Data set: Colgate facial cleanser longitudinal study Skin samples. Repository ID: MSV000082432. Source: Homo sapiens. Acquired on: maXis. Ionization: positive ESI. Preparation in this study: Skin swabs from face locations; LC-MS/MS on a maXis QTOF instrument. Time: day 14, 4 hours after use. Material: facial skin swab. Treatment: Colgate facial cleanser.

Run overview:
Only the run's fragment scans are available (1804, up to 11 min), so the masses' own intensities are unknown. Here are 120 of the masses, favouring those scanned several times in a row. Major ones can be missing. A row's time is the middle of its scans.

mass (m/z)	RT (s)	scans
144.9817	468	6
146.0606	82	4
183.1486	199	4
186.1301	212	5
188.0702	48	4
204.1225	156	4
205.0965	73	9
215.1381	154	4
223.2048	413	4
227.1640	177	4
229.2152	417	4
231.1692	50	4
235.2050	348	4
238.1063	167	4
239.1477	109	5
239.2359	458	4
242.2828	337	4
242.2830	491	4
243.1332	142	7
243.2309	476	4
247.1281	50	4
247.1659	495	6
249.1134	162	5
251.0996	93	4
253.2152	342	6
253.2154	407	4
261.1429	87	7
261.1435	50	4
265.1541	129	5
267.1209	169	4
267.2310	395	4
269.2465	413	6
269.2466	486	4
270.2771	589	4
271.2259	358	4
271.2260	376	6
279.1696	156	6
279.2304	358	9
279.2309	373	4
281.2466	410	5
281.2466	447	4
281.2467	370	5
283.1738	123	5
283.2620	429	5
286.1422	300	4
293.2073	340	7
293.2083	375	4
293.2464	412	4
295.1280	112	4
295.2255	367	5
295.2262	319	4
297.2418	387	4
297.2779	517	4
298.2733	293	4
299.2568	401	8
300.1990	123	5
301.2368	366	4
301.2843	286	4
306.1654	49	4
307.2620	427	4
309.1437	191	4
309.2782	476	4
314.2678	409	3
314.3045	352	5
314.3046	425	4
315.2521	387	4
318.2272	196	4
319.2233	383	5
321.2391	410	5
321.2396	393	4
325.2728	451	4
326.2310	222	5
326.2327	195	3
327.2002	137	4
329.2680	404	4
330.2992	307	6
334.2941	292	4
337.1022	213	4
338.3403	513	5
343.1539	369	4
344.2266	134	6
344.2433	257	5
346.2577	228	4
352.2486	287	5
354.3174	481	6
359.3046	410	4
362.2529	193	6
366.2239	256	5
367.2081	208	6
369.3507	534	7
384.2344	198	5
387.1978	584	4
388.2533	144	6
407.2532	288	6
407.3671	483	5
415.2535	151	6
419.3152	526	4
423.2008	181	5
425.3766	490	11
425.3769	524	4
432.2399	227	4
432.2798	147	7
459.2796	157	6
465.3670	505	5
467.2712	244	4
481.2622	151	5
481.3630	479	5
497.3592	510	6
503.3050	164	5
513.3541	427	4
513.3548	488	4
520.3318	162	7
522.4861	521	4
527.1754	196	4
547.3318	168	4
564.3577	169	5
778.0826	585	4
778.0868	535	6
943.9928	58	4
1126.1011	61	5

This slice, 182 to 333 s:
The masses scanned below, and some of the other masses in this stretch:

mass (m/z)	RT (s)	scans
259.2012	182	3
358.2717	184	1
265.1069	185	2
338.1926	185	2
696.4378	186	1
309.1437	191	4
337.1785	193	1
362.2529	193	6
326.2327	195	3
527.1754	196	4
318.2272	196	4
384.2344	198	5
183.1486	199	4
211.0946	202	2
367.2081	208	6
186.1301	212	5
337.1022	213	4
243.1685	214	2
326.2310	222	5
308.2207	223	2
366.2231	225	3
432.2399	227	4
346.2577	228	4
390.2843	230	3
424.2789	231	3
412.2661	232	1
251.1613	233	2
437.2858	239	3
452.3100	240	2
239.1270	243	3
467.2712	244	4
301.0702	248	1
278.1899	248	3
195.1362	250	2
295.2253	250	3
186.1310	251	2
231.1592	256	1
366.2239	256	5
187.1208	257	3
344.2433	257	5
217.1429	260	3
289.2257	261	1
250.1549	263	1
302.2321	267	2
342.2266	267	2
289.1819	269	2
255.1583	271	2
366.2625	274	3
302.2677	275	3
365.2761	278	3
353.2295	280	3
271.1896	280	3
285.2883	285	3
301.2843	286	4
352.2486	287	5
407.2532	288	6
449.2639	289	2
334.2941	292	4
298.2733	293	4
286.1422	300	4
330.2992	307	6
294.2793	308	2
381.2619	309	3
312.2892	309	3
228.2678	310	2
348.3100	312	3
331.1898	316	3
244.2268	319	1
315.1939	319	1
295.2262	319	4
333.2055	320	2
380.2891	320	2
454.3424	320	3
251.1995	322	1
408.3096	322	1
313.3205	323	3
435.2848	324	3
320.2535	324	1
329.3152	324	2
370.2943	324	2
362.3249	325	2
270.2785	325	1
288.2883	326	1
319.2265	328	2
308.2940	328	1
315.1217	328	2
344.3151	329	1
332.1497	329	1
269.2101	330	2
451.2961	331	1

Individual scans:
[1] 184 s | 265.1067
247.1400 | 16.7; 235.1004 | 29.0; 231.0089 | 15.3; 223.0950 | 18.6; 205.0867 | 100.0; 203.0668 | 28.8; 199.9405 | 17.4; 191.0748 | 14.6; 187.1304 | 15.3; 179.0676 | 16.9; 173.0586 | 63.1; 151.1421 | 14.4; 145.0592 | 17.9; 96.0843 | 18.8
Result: Likely formula C14H16O5 ([M+H]+, ion C14H17O5+).

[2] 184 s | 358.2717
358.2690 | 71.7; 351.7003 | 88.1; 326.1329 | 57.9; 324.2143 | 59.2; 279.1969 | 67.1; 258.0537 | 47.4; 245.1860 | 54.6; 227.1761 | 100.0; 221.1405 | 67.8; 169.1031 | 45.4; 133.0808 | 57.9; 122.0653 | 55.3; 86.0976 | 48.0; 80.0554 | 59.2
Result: Best ion formula, uncertain: C18H36N3O4+. A better scan would help confirm this. Much of the strong signal is not assigned to this ion.

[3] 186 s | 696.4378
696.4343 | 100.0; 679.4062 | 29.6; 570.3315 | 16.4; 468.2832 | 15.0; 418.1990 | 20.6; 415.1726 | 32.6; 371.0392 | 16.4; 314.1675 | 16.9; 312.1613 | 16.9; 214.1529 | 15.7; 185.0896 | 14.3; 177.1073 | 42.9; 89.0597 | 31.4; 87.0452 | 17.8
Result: Best ion formula, uncertain: C30H66NO16+. A better scan would help confirm this.

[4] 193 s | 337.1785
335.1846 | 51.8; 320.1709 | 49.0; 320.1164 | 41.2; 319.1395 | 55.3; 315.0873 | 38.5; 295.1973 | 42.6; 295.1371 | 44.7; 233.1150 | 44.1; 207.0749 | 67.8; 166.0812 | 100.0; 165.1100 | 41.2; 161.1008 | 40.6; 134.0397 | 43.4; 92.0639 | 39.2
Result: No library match. Formula: undetermined.

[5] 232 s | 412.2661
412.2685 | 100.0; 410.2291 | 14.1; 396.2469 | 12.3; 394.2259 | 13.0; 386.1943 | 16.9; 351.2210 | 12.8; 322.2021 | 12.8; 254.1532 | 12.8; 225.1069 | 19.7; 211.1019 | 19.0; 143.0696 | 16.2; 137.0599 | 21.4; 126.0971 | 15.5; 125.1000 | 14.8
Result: Best ion formula, uncertain: C20H39NNaO6+. This ion alone may not settle the call.

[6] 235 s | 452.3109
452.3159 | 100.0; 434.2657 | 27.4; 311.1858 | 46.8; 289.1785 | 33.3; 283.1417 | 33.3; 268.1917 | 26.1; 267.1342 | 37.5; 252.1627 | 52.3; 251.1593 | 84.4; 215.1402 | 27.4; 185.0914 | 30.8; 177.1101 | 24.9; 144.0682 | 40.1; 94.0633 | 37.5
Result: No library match. Formula candidates: C24H42N3O5+ 0.10.

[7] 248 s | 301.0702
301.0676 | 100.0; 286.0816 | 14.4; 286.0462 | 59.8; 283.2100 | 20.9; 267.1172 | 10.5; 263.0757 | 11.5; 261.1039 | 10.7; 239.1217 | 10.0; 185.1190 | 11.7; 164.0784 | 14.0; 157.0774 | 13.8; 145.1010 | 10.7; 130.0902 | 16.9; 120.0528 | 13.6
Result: Best ion formula, uncertain: C16H13O6+.

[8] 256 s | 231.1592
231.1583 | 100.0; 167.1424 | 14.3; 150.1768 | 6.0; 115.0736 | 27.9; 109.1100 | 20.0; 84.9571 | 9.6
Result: Best ion formula, uncertain: C12H23O4+. This ion alone may not settle the call.

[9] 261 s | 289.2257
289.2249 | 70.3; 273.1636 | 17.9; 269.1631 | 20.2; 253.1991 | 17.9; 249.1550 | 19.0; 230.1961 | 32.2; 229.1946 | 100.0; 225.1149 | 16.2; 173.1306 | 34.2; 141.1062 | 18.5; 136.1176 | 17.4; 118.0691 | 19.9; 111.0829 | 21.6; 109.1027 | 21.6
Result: Best ion formula, uncertain: C18H29N2O+. A better scan would help confirm this. Much of the strong signal is not assigned to this ion.

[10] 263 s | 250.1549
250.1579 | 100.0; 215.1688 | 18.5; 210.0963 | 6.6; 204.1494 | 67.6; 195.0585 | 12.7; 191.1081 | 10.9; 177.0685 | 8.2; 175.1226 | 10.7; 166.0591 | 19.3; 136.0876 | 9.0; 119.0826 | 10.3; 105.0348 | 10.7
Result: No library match. Formula candidates: C13H20N3O2+ 0.14. Losses from the precursor: CH2O2 to 204.1494, C2H5NO2 to 175.1226.

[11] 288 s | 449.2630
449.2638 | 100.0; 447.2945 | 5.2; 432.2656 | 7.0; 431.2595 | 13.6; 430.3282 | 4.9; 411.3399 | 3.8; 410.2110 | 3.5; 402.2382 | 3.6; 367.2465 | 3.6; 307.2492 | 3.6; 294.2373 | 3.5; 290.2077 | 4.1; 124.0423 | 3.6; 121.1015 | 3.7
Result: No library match. Formula: undetermined. Small ions: 121.1015 C9H13+.

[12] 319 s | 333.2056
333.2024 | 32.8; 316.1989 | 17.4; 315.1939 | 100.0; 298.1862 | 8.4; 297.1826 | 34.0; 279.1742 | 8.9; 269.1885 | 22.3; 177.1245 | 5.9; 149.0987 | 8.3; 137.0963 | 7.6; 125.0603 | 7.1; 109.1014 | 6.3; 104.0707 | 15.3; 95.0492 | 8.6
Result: The ion is C20H29O4+. (p = 1.00).
Peak assignments:
- 95.0492 = C6H7O+
- 109.1014 = C8H13+
- 125.0603 = C7H9O2+
- 137.0963 = C9H13O+
- 269.1885 = C19H25O+ (loss of CH2O2 + H2O)
- 279.1742 = C20H23O+ (loss of 3 H2O)
- 297.1826 = C20H25O2+ (loss of 2 H2O)
- 315.1939 = C20H27O3+ (loss of H2O)
- 333.2024 = precursor

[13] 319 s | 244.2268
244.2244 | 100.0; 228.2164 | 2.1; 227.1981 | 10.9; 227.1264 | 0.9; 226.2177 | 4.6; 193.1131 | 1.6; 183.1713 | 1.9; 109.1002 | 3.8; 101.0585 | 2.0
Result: The ion is C14H30NO2+. (p = 1.00).
Peak assignments:
- 101.0585 = C5H9O2+
- 109.1002 = C8H13+
- 226.2177 = C14H28NO+ (loss of H2O)
- 227.1981 = C14H27O2+ (loss of NH3)
- 244.2244 = precursor

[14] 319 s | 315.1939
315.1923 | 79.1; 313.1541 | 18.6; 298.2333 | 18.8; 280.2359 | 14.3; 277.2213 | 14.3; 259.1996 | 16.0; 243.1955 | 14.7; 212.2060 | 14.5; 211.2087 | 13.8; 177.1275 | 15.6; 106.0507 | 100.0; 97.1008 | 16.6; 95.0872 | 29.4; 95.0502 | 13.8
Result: The ion is C20H27O3+. This ion alone may not settle the call. Much of the strong signal is not assigned to this ion.

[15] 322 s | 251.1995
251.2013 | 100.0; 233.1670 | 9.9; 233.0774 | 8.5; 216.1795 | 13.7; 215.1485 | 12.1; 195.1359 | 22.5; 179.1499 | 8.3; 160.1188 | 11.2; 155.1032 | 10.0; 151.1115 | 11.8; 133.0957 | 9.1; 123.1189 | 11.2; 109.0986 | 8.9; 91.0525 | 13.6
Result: The ion is C16H27O2+. A better scan would help confirm this.

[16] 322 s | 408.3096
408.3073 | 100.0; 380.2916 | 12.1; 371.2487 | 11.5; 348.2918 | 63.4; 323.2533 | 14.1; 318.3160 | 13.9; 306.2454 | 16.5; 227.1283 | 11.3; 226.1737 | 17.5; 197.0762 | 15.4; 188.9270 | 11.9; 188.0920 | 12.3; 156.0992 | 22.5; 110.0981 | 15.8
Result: Best ion formula, uncertain: C24H42NO4+. A better scan would help confirm this.

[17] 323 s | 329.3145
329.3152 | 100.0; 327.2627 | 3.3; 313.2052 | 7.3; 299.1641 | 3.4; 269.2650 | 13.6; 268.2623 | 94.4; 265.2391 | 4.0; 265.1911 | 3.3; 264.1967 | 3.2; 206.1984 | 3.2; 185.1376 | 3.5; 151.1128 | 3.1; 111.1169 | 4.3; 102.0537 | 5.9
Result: Likely formula C19H40N2O2 ([M+H]+, ion C19H41N2O2+). A better scan would help confirm this. (p = 0.90).
Peak assignments:
- 102.0537 = C4H8NO2+
- 111.1169 = C8H15+
- 268.2623 = C17H34NO+ (loss of C2H7NO)
- 329.3152 = precursor
Chance of each structure for C19H40N2O2 [M+H]+:
- N,N-dimethyl-3-(tetradecanoylamino)propan-1-amine oxide, CCCCCCCCCCCCCC(=O)NCCC[N+](C)(C)[O-] 0.42
- not listed 0.58

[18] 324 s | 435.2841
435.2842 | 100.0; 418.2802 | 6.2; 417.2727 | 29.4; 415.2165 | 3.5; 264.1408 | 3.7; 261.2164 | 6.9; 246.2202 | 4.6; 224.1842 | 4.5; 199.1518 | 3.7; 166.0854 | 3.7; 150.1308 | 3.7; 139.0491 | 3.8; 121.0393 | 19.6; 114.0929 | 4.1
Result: Best ion formula, uncertain: C24H39N2O5+. (p = 0.64).
Peak assignments:
- 121.0393 = C6H5N2O+
- 139.0491 = C6H7N2O2+
- 166.0854 = C9H12NO2+
- 246.2202 = C17H28N+
- 261.2164 = C13H29N2O3+
- 417.2727 = C24H37N2O4+ (loss of H2O)
- 435.2842 = precursor
Chance of each structure for C24H38N2O5 [M+H]+:
- COCCOc1cc(C)c2c(c1C)C(O)C(C(C)C(=O)NCCN1CCOCC1)CC2 0.14
- not listed 0.86

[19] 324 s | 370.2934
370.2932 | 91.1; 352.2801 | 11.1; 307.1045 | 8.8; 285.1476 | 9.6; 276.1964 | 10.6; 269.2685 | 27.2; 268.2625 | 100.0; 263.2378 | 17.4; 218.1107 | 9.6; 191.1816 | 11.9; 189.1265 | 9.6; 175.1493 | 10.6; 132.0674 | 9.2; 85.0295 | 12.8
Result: Best ion formula, uncertain: C21H40NO4+. (p = 0.84).
Peak assignments:
- 189.1265 = C13H17O+
- 263.2378 = C18H31O+
- 268.2625 = C17H34NO+
- 370.2932 = precursor

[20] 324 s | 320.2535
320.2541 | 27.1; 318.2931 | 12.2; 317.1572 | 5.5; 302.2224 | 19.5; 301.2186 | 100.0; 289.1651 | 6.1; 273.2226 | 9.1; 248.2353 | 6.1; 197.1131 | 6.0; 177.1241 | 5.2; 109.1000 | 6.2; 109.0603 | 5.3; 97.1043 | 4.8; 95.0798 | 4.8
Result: Best ion formula, uncertain: C18H35NNaO2+. This ion alone may not settle the call. Much of the strong signal is not assigned to this ion.

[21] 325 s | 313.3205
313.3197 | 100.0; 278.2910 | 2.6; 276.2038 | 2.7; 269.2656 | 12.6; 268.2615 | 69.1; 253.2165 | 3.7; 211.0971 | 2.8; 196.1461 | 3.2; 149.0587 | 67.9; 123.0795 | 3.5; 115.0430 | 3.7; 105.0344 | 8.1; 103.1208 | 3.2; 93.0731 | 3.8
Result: [M+H]+ of C19H40N2O; a weak lead is N-[3-(dimethylamino)propyl]tetradecanamide, CCCCCCCCCCCCCC(=O)NCCCN(C)C or something close to it.

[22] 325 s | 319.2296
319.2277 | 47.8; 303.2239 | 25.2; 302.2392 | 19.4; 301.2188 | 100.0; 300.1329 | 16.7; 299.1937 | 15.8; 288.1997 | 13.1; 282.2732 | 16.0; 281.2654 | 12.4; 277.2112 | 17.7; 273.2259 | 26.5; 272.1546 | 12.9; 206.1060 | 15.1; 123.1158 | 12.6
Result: Best ion formula, uncertain: C17H35O3S+. A better scan would help confirm this.

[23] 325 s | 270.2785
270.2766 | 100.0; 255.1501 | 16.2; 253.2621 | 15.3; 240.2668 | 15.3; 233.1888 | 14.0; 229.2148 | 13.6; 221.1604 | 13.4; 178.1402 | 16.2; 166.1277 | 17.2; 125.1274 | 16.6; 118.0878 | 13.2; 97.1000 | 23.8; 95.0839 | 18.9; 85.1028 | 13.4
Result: Best ion formula, uncertain: C17H36NO+. Much of the strong signal is not assigned to this ion.

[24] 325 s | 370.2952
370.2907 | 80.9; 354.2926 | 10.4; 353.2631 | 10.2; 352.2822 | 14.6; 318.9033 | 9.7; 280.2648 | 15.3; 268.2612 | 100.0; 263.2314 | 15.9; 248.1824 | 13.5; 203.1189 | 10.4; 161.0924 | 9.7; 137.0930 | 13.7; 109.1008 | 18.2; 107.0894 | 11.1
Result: The ion is C21H40NO4+. (p = 0.93).
Peak assignments:
- 109.1008 = C8H13+
- 268.2612 = C17H34NO+
- 280.2648 = C18H34NO+ (loss of C3H6O3)
- 352.2822 = C21H38NO3+ (loss of H2O)
- 370.2907 = precursor

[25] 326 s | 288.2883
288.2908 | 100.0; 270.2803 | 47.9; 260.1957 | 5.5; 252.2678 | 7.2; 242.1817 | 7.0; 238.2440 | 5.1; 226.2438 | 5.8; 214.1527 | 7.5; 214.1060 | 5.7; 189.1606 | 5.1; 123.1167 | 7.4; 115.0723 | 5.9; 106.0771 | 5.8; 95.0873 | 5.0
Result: Likely formula C17H37NO2 ([M+H]+, ion C17H38NO2+). (p = 0.82).
Peak assignments:
- 123.1167 = C9H15+
- 252.2678 = C17H34N+ (loss of 2 H2O)
- 270.2803 = C17H36NO+ (loss of H2O)
- 288.2908 = precursor

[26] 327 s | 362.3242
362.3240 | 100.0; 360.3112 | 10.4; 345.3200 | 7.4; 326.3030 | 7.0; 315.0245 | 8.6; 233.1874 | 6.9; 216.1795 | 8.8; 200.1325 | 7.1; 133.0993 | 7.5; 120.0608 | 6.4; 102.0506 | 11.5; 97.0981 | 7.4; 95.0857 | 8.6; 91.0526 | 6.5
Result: Best ion formula, uncertain: C20H44NO4+. A better scan would help confirm this.

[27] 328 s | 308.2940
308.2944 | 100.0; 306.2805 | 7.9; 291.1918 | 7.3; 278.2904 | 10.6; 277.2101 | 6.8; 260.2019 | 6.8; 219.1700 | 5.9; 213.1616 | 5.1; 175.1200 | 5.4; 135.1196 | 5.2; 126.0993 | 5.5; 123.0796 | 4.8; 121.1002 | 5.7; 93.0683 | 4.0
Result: Best ion formula, uncertain: C20H38NO+. A better scan would help confirm this.

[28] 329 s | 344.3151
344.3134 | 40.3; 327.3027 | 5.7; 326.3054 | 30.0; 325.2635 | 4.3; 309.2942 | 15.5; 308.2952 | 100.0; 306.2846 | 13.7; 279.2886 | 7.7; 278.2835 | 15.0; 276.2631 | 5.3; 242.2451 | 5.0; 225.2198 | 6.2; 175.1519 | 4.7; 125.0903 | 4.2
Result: Likely formula C20H41NO3 ([M+H]+, ion C20H42NO3+). A better scan would help confirm this. (p = 0.76).
Peak assignments:
- 225.2198 = C15H29O+
- 278.2835 = C19H36N+
- 308.2952 = C20H38NO+ (loss of 2 H2O)
- 326.3054 = C20H40NO2+ (loss of H2O)
- 344.3134 = precursor

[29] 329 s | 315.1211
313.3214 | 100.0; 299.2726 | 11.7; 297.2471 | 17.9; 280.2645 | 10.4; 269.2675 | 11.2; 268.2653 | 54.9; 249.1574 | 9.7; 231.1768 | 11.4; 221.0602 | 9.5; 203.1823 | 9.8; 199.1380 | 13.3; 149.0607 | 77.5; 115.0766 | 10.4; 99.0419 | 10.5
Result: Best ion formula, uncertain: C18H19O5+. A better scan would help confirm this. Much of the strong signal is not assigned to this ion.

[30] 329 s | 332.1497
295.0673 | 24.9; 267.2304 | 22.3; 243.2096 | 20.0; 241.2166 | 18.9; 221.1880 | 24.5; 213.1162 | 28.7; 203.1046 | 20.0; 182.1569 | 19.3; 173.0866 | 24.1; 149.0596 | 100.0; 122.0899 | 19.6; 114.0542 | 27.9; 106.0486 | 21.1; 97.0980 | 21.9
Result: Best ion formula, uncertain: C18H22NO5+. Much of the strong signal is not assigned to this ion.

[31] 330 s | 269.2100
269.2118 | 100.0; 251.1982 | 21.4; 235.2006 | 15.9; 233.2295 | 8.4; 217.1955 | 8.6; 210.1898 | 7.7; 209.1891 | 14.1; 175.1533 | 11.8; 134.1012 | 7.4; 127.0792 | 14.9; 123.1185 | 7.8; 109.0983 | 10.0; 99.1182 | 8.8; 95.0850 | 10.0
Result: The ion is C16H29O3+.

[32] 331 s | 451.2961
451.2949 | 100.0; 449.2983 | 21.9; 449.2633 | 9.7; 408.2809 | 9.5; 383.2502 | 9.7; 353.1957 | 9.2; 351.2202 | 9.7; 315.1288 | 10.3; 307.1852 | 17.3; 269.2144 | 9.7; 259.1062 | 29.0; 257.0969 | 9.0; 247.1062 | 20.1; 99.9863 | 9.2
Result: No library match. Formula: undetermined.

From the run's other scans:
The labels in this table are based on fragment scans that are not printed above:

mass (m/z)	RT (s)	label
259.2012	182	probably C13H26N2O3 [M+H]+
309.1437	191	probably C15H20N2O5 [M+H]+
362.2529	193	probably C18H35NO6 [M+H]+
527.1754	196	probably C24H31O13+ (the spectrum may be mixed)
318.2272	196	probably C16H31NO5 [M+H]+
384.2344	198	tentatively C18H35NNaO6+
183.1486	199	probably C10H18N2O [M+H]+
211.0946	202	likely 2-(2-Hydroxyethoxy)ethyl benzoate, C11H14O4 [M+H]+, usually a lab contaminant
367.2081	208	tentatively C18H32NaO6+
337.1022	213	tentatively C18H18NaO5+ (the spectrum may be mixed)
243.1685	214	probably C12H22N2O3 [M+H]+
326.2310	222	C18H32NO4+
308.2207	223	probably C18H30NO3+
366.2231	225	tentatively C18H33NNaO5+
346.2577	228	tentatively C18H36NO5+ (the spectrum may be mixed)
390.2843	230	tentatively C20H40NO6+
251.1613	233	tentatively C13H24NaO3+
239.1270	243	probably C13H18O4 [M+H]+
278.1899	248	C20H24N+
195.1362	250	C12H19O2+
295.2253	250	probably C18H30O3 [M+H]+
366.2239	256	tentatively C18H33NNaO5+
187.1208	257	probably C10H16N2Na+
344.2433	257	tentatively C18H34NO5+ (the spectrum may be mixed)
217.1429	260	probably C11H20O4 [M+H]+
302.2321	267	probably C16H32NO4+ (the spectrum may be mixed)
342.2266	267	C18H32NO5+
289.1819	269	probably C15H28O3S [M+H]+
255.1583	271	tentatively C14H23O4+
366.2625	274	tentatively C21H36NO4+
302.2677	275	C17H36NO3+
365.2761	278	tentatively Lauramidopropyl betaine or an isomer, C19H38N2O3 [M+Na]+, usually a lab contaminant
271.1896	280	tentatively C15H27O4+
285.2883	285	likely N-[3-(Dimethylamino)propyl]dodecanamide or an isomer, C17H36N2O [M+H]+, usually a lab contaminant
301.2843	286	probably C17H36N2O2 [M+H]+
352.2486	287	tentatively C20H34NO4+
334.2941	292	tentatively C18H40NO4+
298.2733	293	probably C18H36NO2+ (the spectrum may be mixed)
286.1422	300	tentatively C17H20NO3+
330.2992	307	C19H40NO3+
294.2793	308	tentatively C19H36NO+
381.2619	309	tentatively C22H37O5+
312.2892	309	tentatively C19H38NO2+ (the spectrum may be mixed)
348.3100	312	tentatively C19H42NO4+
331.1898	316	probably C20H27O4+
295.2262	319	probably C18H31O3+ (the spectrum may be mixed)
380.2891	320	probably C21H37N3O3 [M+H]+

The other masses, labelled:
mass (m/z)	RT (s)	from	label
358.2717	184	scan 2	tentatively C18H36N3O4+ (the spectrum may be mixed)
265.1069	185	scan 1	probably C14H16O5 [M+H]+
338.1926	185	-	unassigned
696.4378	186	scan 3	tentatively C30H66NO16+, in a PEG-type series, so probably a contaminant
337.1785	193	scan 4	unassigned
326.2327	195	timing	probably [M+H-2H2O]+ of the molecule that gives 362.2529 (C18H35NO6)
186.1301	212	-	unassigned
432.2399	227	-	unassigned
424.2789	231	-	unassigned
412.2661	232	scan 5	tentatively C20H39NNaO6+
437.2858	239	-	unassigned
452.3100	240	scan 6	unassigned
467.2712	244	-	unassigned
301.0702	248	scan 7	tentatively C16H13O6+
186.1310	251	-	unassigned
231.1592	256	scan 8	tentatively C12H23O4+
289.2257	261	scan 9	tentatively C18H29N2O+ (the spectrum may be mixed)
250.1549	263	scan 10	unassigned
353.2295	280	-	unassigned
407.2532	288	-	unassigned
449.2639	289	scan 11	unassigned
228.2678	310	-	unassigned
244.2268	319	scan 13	C14H30NO2+
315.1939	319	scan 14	probably C20H27O3+ (the spectrum may be mixed)
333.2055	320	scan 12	C20H29O4+
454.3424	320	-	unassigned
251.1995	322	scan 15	probably C16H27O2+
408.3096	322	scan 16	tentatively C24H42NO4+
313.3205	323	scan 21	tentatively N-[3-(dimethylamino)propyl]tetradecanamide or an isomer, C19H40N2O [M+H]+, usually a lab contaminant
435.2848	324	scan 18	tentatively C24H39N2O5+
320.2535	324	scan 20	tentatively C18H35NNaO2+ (the spectrum may be mixed)
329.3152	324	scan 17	probably C19H40N2O2 [M+H]+
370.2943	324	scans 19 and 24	tentatively C21H40NO4+
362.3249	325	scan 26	tentatively C20H44NO4+
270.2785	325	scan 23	tentatively C17H36NO+ (the spectrum may be mixed)
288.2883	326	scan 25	probably C17H37NO2 [M+H]+
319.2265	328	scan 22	tentatively C17H35O3S+
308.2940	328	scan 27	tentatively C20H38NO+
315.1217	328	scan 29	tentatively C18H19O5+ (the spectrum may be mixed)
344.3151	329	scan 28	probably C20H41NO3 [M+H]+
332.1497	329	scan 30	tentatively C18H22NO5+ (the spectrum may be mixed)
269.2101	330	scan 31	probably C16H29O3+
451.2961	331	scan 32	unassigned

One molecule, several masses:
- At 193 s, 2 masses probably come from one molecule, C18H35NO6: 362.2529 [M+H]+ and 326.2327 [M+H-2H2O]+.